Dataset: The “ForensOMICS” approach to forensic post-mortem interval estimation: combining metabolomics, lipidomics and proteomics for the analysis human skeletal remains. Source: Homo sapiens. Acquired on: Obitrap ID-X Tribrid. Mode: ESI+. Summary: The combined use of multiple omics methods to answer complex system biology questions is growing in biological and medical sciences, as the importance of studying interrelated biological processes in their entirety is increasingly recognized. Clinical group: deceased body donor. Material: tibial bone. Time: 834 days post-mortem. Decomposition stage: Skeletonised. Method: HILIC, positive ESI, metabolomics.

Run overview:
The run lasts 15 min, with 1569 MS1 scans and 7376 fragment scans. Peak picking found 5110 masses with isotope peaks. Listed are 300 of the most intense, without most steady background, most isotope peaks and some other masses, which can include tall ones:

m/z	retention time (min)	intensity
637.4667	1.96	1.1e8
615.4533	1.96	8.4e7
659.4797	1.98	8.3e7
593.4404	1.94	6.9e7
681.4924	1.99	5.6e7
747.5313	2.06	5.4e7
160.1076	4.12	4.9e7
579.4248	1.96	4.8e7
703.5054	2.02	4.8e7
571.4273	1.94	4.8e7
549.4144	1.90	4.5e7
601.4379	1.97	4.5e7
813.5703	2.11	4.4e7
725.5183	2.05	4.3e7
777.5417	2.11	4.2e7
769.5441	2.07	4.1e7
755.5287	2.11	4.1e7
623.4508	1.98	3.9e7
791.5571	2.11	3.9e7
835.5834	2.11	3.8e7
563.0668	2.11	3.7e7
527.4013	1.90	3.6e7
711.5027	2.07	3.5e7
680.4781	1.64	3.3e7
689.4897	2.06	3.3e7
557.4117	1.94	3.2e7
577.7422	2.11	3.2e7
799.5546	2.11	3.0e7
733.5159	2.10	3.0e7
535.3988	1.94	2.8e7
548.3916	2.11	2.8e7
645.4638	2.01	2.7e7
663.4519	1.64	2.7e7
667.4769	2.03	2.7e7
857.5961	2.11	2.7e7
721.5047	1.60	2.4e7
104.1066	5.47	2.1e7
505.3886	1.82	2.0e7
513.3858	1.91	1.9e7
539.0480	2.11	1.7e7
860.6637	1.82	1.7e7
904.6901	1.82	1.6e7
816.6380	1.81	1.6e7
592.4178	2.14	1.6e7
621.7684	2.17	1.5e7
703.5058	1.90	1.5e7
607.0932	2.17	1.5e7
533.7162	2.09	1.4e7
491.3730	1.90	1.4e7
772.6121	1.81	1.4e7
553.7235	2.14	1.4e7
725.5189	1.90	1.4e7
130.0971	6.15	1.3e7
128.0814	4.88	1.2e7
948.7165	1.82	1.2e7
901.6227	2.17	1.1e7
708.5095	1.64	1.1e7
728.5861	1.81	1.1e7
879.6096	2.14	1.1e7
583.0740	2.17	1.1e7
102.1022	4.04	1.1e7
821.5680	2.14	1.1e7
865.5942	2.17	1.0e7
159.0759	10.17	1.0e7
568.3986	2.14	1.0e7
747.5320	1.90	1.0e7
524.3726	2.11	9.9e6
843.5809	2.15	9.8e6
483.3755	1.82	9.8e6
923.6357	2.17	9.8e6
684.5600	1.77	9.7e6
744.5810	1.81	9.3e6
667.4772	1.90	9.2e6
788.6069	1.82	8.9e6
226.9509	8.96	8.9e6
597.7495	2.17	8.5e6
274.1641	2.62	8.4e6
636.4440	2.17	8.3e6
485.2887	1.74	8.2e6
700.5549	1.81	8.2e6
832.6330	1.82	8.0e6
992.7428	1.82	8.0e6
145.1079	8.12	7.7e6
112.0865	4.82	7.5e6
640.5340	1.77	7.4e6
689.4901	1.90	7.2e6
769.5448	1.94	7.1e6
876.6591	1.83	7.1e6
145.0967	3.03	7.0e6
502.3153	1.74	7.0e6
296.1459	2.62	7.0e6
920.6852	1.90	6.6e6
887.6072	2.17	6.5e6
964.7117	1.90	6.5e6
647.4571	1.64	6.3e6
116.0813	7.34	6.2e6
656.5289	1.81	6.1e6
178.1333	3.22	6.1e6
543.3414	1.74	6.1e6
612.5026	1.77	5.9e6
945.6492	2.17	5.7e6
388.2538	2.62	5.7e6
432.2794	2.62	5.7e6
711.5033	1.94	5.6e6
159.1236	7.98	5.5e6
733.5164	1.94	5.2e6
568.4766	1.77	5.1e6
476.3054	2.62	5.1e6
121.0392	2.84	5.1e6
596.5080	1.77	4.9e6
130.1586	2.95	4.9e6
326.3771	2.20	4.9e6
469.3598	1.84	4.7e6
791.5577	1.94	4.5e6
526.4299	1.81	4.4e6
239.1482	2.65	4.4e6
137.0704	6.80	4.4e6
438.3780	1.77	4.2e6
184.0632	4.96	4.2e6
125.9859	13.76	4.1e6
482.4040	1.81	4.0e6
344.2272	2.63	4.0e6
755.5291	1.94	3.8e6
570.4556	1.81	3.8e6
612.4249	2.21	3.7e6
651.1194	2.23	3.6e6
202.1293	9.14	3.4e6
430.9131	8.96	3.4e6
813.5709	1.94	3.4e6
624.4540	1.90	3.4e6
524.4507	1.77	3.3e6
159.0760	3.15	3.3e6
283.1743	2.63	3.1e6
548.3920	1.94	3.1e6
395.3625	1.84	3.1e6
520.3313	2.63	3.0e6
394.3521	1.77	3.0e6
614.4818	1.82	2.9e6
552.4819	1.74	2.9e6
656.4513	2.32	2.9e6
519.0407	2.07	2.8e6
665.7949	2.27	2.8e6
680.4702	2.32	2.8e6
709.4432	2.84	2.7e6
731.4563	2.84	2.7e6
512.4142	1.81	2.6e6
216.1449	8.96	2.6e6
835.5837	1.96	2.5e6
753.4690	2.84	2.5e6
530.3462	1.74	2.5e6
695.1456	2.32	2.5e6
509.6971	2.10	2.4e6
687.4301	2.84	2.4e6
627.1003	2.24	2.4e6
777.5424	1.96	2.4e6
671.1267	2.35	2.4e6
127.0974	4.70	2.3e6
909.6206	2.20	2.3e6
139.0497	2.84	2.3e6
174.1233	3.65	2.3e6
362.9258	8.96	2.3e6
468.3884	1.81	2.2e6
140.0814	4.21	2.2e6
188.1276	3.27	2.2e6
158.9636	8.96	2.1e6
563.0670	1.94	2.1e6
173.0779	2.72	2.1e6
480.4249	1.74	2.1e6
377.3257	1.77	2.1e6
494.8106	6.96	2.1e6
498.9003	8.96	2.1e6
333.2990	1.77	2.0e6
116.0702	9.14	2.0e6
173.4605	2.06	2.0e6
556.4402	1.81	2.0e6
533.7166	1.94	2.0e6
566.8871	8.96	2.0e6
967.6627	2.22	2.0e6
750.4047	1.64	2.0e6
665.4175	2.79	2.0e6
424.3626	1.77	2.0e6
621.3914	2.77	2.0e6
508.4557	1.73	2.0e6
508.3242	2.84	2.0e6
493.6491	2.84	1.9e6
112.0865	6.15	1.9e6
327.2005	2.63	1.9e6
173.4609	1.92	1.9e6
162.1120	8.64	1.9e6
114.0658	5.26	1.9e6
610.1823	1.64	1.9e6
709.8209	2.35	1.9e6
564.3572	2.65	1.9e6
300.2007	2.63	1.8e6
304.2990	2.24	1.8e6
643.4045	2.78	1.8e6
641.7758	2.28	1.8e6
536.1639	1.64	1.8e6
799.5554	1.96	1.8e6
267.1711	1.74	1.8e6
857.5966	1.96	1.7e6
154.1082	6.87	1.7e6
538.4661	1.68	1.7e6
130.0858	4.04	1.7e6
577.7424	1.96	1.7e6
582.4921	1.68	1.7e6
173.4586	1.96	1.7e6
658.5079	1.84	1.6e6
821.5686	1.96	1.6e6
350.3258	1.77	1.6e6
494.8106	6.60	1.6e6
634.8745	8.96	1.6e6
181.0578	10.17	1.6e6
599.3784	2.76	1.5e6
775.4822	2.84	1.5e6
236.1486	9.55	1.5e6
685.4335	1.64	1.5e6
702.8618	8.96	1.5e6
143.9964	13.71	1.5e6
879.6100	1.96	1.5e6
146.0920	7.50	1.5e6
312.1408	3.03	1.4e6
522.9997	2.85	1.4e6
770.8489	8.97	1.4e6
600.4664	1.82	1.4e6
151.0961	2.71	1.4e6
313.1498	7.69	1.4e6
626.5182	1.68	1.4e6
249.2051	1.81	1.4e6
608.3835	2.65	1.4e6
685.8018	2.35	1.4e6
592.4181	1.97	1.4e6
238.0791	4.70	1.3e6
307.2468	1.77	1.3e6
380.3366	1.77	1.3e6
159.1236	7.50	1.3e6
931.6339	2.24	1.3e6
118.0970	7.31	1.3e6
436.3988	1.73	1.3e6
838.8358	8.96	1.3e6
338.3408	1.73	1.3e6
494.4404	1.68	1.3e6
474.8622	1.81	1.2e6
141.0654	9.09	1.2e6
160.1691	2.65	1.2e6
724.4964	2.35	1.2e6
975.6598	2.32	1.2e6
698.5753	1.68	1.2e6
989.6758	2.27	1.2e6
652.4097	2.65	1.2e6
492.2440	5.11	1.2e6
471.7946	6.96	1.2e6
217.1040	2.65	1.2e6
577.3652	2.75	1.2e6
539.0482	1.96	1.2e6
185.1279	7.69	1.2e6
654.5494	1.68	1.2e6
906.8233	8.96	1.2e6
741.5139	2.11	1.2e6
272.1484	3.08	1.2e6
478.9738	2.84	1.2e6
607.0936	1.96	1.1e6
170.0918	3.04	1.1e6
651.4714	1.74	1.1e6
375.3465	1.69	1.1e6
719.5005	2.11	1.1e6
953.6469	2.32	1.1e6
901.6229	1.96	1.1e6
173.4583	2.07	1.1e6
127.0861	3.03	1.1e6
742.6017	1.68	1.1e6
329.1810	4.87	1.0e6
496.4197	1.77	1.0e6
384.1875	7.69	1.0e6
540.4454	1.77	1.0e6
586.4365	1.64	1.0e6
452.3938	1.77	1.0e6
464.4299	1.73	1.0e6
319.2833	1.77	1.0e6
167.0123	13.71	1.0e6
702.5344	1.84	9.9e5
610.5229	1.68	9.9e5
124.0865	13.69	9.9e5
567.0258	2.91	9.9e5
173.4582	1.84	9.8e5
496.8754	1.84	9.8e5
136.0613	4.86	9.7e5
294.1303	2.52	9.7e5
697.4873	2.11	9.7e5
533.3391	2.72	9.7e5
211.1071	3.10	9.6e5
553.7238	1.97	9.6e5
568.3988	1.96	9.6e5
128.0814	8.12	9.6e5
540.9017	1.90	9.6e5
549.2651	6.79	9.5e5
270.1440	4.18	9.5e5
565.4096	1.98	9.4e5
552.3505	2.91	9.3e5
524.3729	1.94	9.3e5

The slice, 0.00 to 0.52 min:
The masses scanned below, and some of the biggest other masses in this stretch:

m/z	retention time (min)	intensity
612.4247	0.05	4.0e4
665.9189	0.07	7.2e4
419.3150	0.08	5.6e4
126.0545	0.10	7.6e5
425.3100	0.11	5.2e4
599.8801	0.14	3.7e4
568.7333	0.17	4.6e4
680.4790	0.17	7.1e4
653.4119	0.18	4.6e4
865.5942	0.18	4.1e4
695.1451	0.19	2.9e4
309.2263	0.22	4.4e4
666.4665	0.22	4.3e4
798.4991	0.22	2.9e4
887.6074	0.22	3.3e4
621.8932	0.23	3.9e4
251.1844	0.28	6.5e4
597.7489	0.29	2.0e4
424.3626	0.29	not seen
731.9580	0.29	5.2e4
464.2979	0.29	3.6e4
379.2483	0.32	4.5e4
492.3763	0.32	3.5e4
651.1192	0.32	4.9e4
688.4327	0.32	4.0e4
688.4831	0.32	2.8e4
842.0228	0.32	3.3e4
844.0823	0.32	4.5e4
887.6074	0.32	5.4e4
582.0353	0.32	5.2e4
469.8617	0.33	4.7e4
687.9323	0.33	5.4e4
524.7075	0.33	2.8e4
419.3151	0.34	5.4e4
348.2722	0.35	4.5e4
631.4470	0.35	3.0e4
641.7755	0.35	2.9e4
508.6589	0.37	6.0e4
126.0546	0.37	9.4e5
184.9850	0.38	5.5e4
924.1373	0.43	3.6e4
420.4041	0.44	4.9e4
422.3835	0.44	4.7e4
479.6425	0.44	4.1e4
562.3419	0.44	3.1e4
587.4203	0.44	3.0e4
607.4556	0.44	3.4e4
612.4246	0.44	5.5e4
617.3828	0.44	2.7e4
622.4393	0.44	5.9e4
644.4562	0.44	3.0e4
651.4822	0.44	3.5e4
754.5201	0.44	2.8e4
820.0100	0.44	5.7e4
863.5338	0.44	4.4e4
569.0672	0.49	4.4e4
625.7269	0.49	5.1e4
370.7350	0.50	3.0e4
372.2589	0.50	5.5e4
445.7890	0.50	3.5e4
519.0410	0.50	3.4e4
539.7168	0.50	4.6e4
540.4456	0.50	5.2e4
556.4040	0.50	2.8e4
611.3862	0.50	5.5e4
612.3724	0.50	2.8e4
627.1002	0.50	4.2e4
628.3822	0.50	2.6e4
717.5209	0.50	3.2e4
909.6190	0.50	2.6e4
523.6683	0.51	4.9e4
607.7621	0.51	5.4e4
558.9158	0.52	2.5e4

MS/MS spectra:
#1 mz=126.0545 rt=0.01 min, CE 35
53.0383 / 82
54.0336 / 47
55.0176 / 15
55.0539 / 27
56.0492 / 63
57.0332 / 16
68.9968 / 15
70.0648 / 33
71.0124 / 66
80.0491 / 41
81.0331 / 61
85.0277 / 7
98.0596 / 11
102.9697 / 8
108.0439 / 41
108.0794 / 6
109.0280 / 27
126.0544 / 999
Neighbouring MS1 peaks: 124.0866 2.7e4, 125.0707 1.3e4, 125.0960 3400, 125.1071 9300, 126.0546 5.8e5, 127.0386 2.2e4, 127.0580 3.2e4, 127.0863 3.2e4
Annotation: The ion is C6H8NO2+. (p = 1.00).
Assigned peaks: m/z 53.0383 C4H5+ (loss of C2H3NO2); m/z 54.0336 C3H4N+ (loss of C3H4O2); m/z 55.0176 C3H3O+ (loss of C3H5NO); m/z 55.0539 C4H7+ (loss of C2HNO2); m/z 56.0492 C3H6N+ (loss of C3H2O2); m/z 57.0332 C3H5O+ (loss of C3H3NO); m/z 68.9968 C3HO2+ (loss of C3H7N); m/z 70.0648 C4H8N+ (loss of C2O2); m/z 71.0124 C3H3O2+ (loss of C3H5N); m/z 80.0491 C5H6N+ (loss of CH2O2); m/z 81.0331 C5H5O+ (loss of CH3NO); m/z 85.0277 C4H5O2+ (loss of C2H3N); m/z 98.0596 C5H8NO+ (loss of CO); m/z 108.0439 C6H6NO+ (loss of H2O); m/z 109.0280 C6H5O2+ (loss of NH3); m/z 126.0544 C6H8NO2+ precursor

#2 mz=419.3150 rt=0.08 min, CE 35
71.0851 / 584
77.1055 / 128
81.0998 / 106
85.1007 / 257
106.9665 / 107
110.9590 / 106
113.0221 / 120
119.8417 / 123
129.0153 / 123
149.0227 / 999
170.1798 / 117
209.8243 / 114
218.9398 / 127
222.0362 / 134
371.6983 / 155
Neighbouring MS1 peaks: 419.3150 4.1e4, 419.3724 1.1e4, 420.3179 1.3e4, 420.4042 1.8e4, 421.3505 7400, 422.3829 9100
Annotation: The ion is C26H43O4+. (p = 0.95). Likely class: Benzene and substituted derivatives.
Structure candidates for C26H42O4 [M+H]+, most likely first: Maxacalcitol, C=C1C(=CC=C2CCCC3(C)C2CCC3C(C)OCCC(C)(C)O)CC(O)CC1O 0.21; none of these 0.79
Assigned peaks: m/z 71.0851 C5H11+; m/z 85.1007 C6H13+; m/z 113.0221 C5H5O3+; m/z 149.0227 C8H5O3+

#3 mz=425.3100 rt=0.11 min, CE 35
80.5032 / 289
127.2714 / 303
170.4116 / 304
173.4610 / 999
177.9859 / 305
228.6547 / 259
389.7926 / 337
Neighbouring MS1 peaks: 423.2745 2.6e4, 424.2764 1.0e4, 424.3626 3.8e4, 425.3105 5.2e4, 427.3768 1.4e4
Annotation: Ion formula probably C21H45O8+. This scan alone may not settle the call. Some main peaks are unassigned, so the spectrum may be mixed.

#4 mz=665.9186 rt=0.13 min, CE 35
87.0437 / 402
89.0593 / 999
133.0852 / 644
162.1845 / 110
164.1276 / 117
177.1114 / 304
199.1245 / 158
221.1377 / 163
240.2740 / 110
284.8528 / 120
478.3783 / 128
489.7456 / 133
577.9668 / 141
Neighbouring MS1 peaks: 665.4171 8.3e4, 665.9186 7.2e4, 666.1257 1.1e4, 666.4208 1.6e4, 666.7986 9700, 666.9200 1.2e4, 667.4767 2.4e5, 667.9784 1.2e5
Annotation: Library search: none. No confident formula. The spectrum may be mixed.

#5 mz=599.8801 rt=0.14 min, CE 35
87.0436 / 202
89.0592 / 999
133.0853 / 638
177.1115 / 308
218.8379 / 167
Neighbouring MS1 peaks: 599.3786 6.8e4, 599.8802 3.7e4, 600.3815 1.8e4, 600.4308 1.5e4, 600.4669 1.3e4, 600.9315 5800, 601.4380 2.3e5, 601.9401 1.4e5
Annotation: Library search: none. No confident formula. The spectrum may be mixed.

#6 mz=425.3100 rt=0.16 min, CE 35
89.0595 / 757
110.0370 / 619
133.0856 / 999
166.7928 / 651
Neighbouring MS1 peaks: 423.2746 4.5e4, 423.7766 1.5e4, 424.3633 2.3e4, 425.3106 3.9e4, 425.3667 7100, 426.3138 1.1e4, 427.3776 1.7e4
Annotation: Ion formula probably C21H45O8+. (p = 0.60).
Structure candidates for C21H44O8 [M+H]+, most likely first: CCCCOCCOCCOCCOCCOCC(O)COCCOCCCC 0.15; CCCCOCCOCC(O)C(CCO)OCCOCCC(O)COCCCC 0.03; none of these 0.82
Assigned peaks: m/z 89.0595 C4H9O2+; m/z 133.0856 C6H13O3+

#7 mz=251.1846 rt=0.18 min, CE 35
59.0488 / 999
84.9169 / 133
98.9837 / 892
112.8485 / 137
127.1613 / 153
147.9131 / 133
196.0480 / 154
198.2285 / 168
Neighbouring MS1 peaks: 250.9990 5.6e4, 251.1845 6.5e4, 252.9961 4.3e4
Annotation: Ion formula probably C12H27O5+. Some main peaks are unassigned, so the spectrum may be mixed.

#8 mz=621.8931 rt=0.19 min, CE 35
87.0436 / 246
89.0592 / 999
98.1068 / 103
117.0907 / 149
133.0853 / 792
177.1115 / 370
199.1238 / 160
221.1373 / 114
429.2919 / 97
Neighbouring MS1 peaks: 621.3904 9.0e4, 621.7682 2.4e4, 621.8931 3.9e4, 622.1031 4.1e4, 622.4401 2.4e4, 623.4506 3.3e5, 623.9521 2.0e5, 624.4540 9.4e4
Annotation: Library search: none. No confident formula. The spectrum may be mixed.

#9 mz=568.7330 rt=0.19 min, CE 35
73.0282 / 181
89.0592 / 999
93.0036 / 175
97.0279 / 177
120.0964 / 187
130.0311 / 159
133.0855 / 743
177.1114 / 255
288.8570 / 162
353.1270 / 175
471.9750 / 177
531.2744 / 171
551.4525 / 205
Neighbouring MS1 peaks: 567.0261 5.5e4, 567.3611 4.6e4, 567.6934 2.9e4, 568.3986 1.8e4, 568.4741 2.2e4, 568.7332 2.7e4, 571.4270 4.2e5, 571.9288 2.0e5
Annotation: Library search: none. No confident formula. The spectrum may be mixed.

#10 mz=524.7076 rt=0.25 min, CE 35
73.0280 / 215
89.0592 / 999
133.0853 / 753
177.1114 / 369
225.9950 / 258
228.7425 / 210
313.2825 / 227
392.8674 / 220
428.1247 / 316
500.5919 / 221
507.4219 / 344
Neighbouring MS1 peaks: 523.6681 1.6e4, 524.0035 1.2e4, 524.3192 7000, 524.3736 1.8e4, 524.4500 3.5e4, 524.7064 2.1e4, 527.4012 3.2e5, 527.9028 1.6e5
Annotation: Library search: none. No confident formula. The spectrum may be mixed.

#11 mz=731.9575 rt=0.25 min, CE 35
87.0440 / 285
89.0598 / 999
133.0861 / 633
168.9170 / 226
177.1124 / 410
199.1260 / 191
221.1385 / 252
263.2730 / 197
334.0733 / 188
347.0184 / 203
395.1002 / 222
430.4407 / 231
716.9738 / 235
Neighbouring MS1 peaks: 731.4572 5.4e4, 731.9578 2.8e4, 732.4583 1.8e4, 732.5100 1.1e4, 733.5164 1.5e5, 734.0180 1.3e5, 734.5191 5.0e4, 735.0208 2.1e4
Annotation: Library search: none. No confident formula. The spectrum may be mixed.

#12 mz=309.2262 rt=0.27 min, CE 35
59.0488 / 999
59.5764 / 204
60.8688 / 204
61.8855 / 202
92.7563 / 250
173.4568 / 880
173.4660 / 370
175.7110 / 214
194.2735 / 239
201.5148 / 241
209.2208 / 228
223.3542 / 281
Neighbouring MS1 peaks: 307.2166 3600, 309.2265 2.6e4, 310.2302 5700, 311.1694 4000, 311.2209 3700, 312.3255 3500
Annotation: Tentatively PPG (5), CC(O)COC(C)COC(C)COC(C)COC(C)CO (C15H32O6, [M+H]+). Some main peaks are unassigned, so the spectrum may be mixed.

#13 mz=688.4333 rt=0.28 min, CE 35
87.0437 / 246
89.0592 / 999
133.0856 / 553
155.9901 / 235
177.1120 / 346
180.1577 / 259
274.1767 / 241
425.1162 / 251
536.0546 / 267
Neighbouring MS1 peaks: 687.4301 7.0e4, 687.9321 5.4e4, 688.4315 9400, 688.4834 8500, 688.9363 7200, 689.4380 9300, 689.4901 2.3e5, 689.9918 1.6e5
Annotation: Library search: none. No confident formula. The spectrum may be mixed.

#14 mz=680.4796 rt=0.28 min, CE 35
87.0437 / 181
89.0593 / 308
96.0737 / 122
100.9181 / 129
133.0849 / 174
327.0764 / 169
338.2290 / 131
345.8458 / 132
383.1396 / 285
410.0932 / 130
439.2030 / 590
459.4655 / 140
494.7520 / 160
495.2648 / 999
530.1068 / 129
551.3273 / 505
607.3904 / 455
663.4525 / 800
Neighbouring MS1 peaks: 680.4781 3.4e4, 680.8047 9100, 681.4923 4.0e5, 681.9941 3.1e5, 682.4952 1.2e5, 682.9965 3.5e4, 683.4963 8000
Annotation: Tentatively Tris(2,4-di-tert-butylphenyl)phosphate, CC(C)(C)c1ccc(OP(=O)(Oc2ccc(C(C)(C)C)cc2C(C)(C)C)Oc2ccc(C(C)(C)C)cc2C(C)(C)C)c(C(C)(C)C)c1 (C42H63O4P, [M+NH4]+).

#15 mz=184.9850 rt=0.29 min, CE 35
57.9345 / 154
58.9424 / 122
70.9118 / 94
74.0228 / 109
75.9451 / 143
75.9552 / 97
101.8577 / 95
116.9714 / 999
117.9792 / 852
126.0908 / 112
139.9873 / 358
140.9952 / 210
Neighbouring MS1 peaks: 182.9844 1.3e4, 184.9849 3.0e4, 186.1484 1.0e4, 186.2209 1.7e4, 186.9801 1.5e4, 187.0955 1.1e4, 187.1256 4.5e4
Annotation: Likely inorganic or metal-containing ion. (p = 0.80)

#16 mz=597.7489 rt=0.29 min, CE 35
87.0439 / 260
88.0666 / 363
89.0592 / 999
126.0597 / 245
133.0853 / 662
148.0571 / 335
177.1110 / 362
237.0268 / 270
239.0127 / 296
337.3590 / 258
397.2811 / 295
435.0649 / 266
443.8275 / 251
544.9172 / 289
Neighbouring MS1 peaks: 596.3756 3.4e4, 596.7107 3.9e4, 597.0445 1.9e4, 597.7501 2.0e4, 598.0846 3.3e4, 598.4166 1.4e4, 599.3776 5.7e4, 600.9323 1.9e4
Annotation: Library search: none. No confident formula. The spectrum may be mixed.

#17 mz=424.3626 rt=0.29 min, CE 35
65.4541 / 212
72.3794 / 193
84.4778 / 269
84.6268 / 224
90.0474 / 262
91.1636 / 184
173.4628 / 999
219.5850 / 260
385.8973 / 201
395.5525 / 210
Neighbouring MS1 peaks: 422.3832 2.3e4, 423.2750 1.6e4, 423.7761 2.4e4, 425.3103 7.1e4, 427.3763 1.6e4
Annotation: Ion formula probably C22H50NO6+. This scan alone may not settle the call. Some main peaks are unassigned, so the spectrum may be mixed.

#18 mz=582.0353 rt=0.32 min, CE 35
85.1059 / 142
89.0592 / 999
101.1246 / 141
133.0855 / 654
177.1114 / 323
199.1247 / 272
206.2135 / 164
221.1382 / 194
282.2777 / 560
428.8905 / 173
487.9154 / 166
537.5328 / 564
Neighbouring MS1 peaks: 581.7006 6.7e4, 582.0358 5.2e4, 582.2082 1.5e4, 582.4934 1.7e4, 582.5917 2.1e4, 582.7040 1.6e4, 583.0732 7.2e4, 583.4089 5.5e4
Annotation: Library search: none. No confident formula. The spectrum may be mixed.

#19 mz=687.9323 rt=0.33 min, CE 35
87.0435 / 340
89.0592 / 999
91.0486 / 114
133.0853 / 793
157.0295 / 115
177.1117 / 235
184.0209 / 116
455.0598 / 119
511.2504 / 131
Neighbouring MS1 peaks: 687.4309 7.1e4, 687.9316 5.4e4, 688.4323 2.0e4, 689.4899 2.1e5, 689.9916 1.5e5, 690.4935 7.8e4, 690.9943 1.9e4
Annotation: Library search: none. No confident formula. The spectrum may be mixed.

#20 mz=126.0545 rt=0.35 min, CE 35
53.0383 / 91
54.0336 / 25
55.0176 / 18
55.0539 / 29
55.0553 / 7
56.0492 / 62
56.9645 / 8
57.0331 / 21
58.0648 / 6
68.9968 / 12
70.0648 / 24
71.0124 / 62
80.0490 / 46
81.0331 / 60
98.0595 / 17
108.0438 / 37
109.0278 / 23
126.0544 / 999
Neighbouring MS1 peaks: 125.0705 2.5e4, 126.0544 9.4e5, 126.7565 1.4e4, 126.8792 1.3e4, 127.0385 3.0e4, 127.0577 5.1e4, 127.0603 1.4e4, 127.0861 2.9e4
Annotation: The ion is C6H8NO2+. (p = 1.00).
Assigned peaks: m/z 53.0383 C4H5+ (loss of C2H3NO2); m/z 54.0336 C3H4N+ (loss of C3H4O2); m/z 55.0176 C3H3O+ (loss of C3H5NO); m/z 55.0539 C4H7+ (loss of C2HNO2); m/z 56.0492 C3H6N+ (loss of C3H2O2); m/z 57.0331 C3H5O+ (loss of C3H3NO); m/z 68.9968 C3HO2+ (loss of C3H7N); m/z 70.0648 C4H8N+ (loss of C2O2); m/z 71.0124 C3H3O2+ (loss of C3H5N); m/z 80.0490 C5H6N+ (loss of CH2O2); m/z 81.0331 C5H5O+ (loss of CH3NO); m/z 98.0595 C5H8NO+ (loss of CO); m/z 108.0438 C6H6NO+ (loss of H2O); m/z 109.0278 C6H5O2+ (loss of NH3); m/z 126.0544 C6H8NO2+ precursor

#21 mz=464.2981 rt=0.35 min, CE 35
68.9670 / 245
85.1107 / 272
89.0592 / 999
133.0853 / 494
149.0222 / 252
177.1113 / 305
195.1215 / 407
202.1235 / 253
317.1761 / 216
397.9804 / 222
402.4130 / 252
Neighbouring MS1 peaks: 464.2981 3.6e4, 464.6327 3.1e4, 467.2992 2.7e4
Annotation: Ion formula probably C26H42NO6+. This scan alone may not settle the call. (p = 0.79).
Assigned peaks: m/z 149.0222 C8H5O3+; m/z 195.1215 C8H19O5+

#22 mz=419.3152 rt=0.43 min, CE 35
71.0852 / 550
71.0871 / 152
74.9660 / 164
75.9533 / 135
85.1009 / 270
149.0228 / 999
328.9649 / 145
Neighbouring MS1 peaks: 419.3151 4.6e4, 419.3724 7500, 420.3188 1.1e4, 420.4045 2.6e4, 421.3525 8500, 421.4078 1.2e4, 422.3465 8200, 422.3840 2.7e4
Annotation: Likely Diisononyl phthalate, CC(C)CCCCCCOC(=O)c1ccccc1C(=O)OCCCCCCC(C)C or a close isomer (C26H42O4, [M+H]+). (p = 0.81). Likely class: Benzene and substituted derivatives.
Structure candidates for C26H42O4 [M+H]+, most likely first: Diisononyl phthalate, CC(C)CCCCCCOC(=O)c1ccccc1C(=O)OCCCCCCC(C)C 0.33; Bis(3,5,5-trimethylhexyl) phthalate, CC(CCOC(=O)c1ccccc1C(=O)OCCC(C)CC(C)(C)C)CC(C)(C)C 0.09; bis(2,4-dimethylheptyl) benzene-1,2-dicarboxylate, CCCC(C)CC(C)COC(=O)c1ccccc1C(=O)OCC(C)CC(C)CCC 0.05; Dinonyl phthalate, CCCCCCCCCOC(=O)c1ccccc1C(=O)OCCCCCCCCC 0.04; none of these 0.49
Assigned peaks: m/z 71.0852 C5H11+; m/z 85.1009 C6H13+; m/z 149.0228 C8H5O3+

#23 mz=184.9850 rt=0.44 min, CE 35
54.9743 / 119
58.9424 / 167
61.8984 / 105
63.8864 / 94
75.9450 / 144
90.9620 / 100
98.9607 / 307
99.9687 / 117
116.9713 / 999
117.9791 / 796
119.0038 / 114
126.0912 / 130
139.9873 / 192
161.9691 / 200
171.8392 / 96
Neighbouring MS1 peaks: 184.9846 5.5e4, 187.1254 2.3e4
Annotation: Likely inorganic or metal-containing ion. (p = 0.80)

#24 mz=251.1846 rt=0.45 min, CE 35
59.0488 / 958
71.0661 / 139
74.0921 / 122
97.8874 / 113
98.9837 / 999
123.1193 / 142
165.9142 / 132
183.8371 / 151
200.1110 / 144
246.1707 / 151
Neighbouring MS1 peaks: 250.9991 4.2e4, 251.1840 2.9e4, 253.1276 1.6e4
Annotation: Ion formula probably C12H27O5+. This scan alone may not settle the call. Some main peaks are unassigned, so the spectrum may be mixed. The spectrum may be mixed.

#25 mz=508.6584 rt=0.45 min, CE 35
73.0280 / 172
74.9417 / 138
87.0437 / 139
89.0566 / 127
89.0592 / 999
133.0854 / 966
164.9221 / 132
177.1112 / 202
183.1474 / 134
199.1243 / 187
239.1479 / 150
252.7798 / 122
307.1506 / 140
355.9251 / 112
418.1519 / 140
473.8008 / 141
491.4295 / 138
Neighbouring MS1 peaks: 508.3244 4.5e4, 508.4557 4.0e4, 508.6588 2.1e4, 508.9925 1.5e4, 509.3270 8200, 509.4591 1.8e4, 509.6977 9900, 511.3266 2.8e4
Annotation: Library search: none. No confident formula. The spectrum may be mixed.

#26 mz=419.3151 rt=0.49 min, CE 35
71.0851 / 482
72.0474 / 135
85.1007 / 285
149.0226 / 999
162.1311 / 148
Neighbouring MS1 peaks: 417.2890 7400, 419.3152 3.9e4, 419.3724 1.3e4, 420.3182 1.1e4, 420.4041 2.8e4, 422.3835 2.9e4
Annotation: C26H43O4+; most likely C26H42O4 as [M+H]+. No structure assigned. (p = 0.76). Likely class: Benzene and substituted derivatives.
Assigned peaks: m/z 71.0851 C5H11+; m/z 85.1007 C6H13+; m/z 149.0226 C8H5O3+

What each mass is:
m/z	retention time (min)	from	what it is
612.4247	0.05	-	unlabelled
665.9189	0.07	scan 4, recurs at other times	unlabelled (perhaps background, or a peak's tail)
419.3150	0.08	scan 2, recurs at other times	C26H43O4+ (perhaps background, or a peak's tail)
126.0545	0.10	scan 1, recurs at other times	C6H8NO2+ (perhaps background, or a peak's tail)
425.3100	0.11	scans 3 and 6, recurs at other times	tentatively C21H45O8+ (the spectrum may be mixed) (perhaps background, or a peak's tail)
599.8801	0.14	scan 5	unlabelled
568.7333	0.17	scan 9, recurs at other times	unlabelled (perhaps background, or a peak's tail)
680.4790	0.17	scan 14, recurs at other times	tentatively Tris(2,4-di-tert-butylphenyl)phosphate, C42H63O4P [M+NH4]+, usually a lab contaminant (perhaps background, or a peak's tail)
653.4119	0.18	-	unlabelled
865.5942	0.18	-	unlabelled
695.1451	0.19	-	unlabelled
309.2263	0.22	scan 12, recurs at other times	tentatively PPG (5), C15H32O6 [M+H]+ (the spectrum may be mixed), usually a lab contaminant (perhaps background, or a peak's tail)
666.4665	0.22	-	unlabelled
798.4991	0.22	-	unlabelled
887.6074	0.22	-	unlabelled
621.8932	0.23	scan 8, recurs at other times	unlabelled (perhaps background, or a peak's tail)
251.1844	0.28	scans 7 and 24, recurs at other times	tentatively C12H27O5+ (the spectrum may be mixed) (perhaps background, or a peak's tail)
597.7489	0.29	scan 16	unlabelled
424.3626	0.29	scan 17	tentatively C22H50NO6+ (the spectrum may be mixed) (not in the survey scan, so doubtful)
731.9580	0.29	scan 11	unlabelled
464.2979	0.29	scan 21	tentatively C26H42NO6+
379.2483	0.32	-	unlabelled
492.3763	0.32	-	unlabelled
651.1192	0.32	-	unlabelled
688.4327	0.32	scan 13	unlabelled
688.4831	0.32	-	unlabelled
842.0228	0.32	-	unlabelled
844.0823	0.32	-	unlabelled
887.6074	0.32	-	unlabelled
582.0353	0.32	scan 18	unlabelled
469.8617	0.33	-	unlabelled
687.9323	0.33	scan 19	unlabelled
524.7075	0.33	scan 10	unlabelled
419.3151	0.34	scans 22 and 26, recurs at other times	likely Diisononyl phthalate or an isomer, C26H42O4 [M+H]+, usually a lab contaminant (perhaps background, or a peak's tail)
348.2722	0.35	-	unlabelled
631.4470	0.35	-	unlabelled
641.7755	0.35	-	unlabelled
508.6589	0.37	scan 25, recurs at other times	unlabelled (perhaps background, or a peak's tail)
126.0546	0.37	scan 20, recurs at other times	C6H8NO2+ (perhaps background, or a peak's tail)
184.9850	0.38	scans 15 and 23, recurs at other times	probably an inorganic or metal-containing ion (perhaps background, or a peak's tail)
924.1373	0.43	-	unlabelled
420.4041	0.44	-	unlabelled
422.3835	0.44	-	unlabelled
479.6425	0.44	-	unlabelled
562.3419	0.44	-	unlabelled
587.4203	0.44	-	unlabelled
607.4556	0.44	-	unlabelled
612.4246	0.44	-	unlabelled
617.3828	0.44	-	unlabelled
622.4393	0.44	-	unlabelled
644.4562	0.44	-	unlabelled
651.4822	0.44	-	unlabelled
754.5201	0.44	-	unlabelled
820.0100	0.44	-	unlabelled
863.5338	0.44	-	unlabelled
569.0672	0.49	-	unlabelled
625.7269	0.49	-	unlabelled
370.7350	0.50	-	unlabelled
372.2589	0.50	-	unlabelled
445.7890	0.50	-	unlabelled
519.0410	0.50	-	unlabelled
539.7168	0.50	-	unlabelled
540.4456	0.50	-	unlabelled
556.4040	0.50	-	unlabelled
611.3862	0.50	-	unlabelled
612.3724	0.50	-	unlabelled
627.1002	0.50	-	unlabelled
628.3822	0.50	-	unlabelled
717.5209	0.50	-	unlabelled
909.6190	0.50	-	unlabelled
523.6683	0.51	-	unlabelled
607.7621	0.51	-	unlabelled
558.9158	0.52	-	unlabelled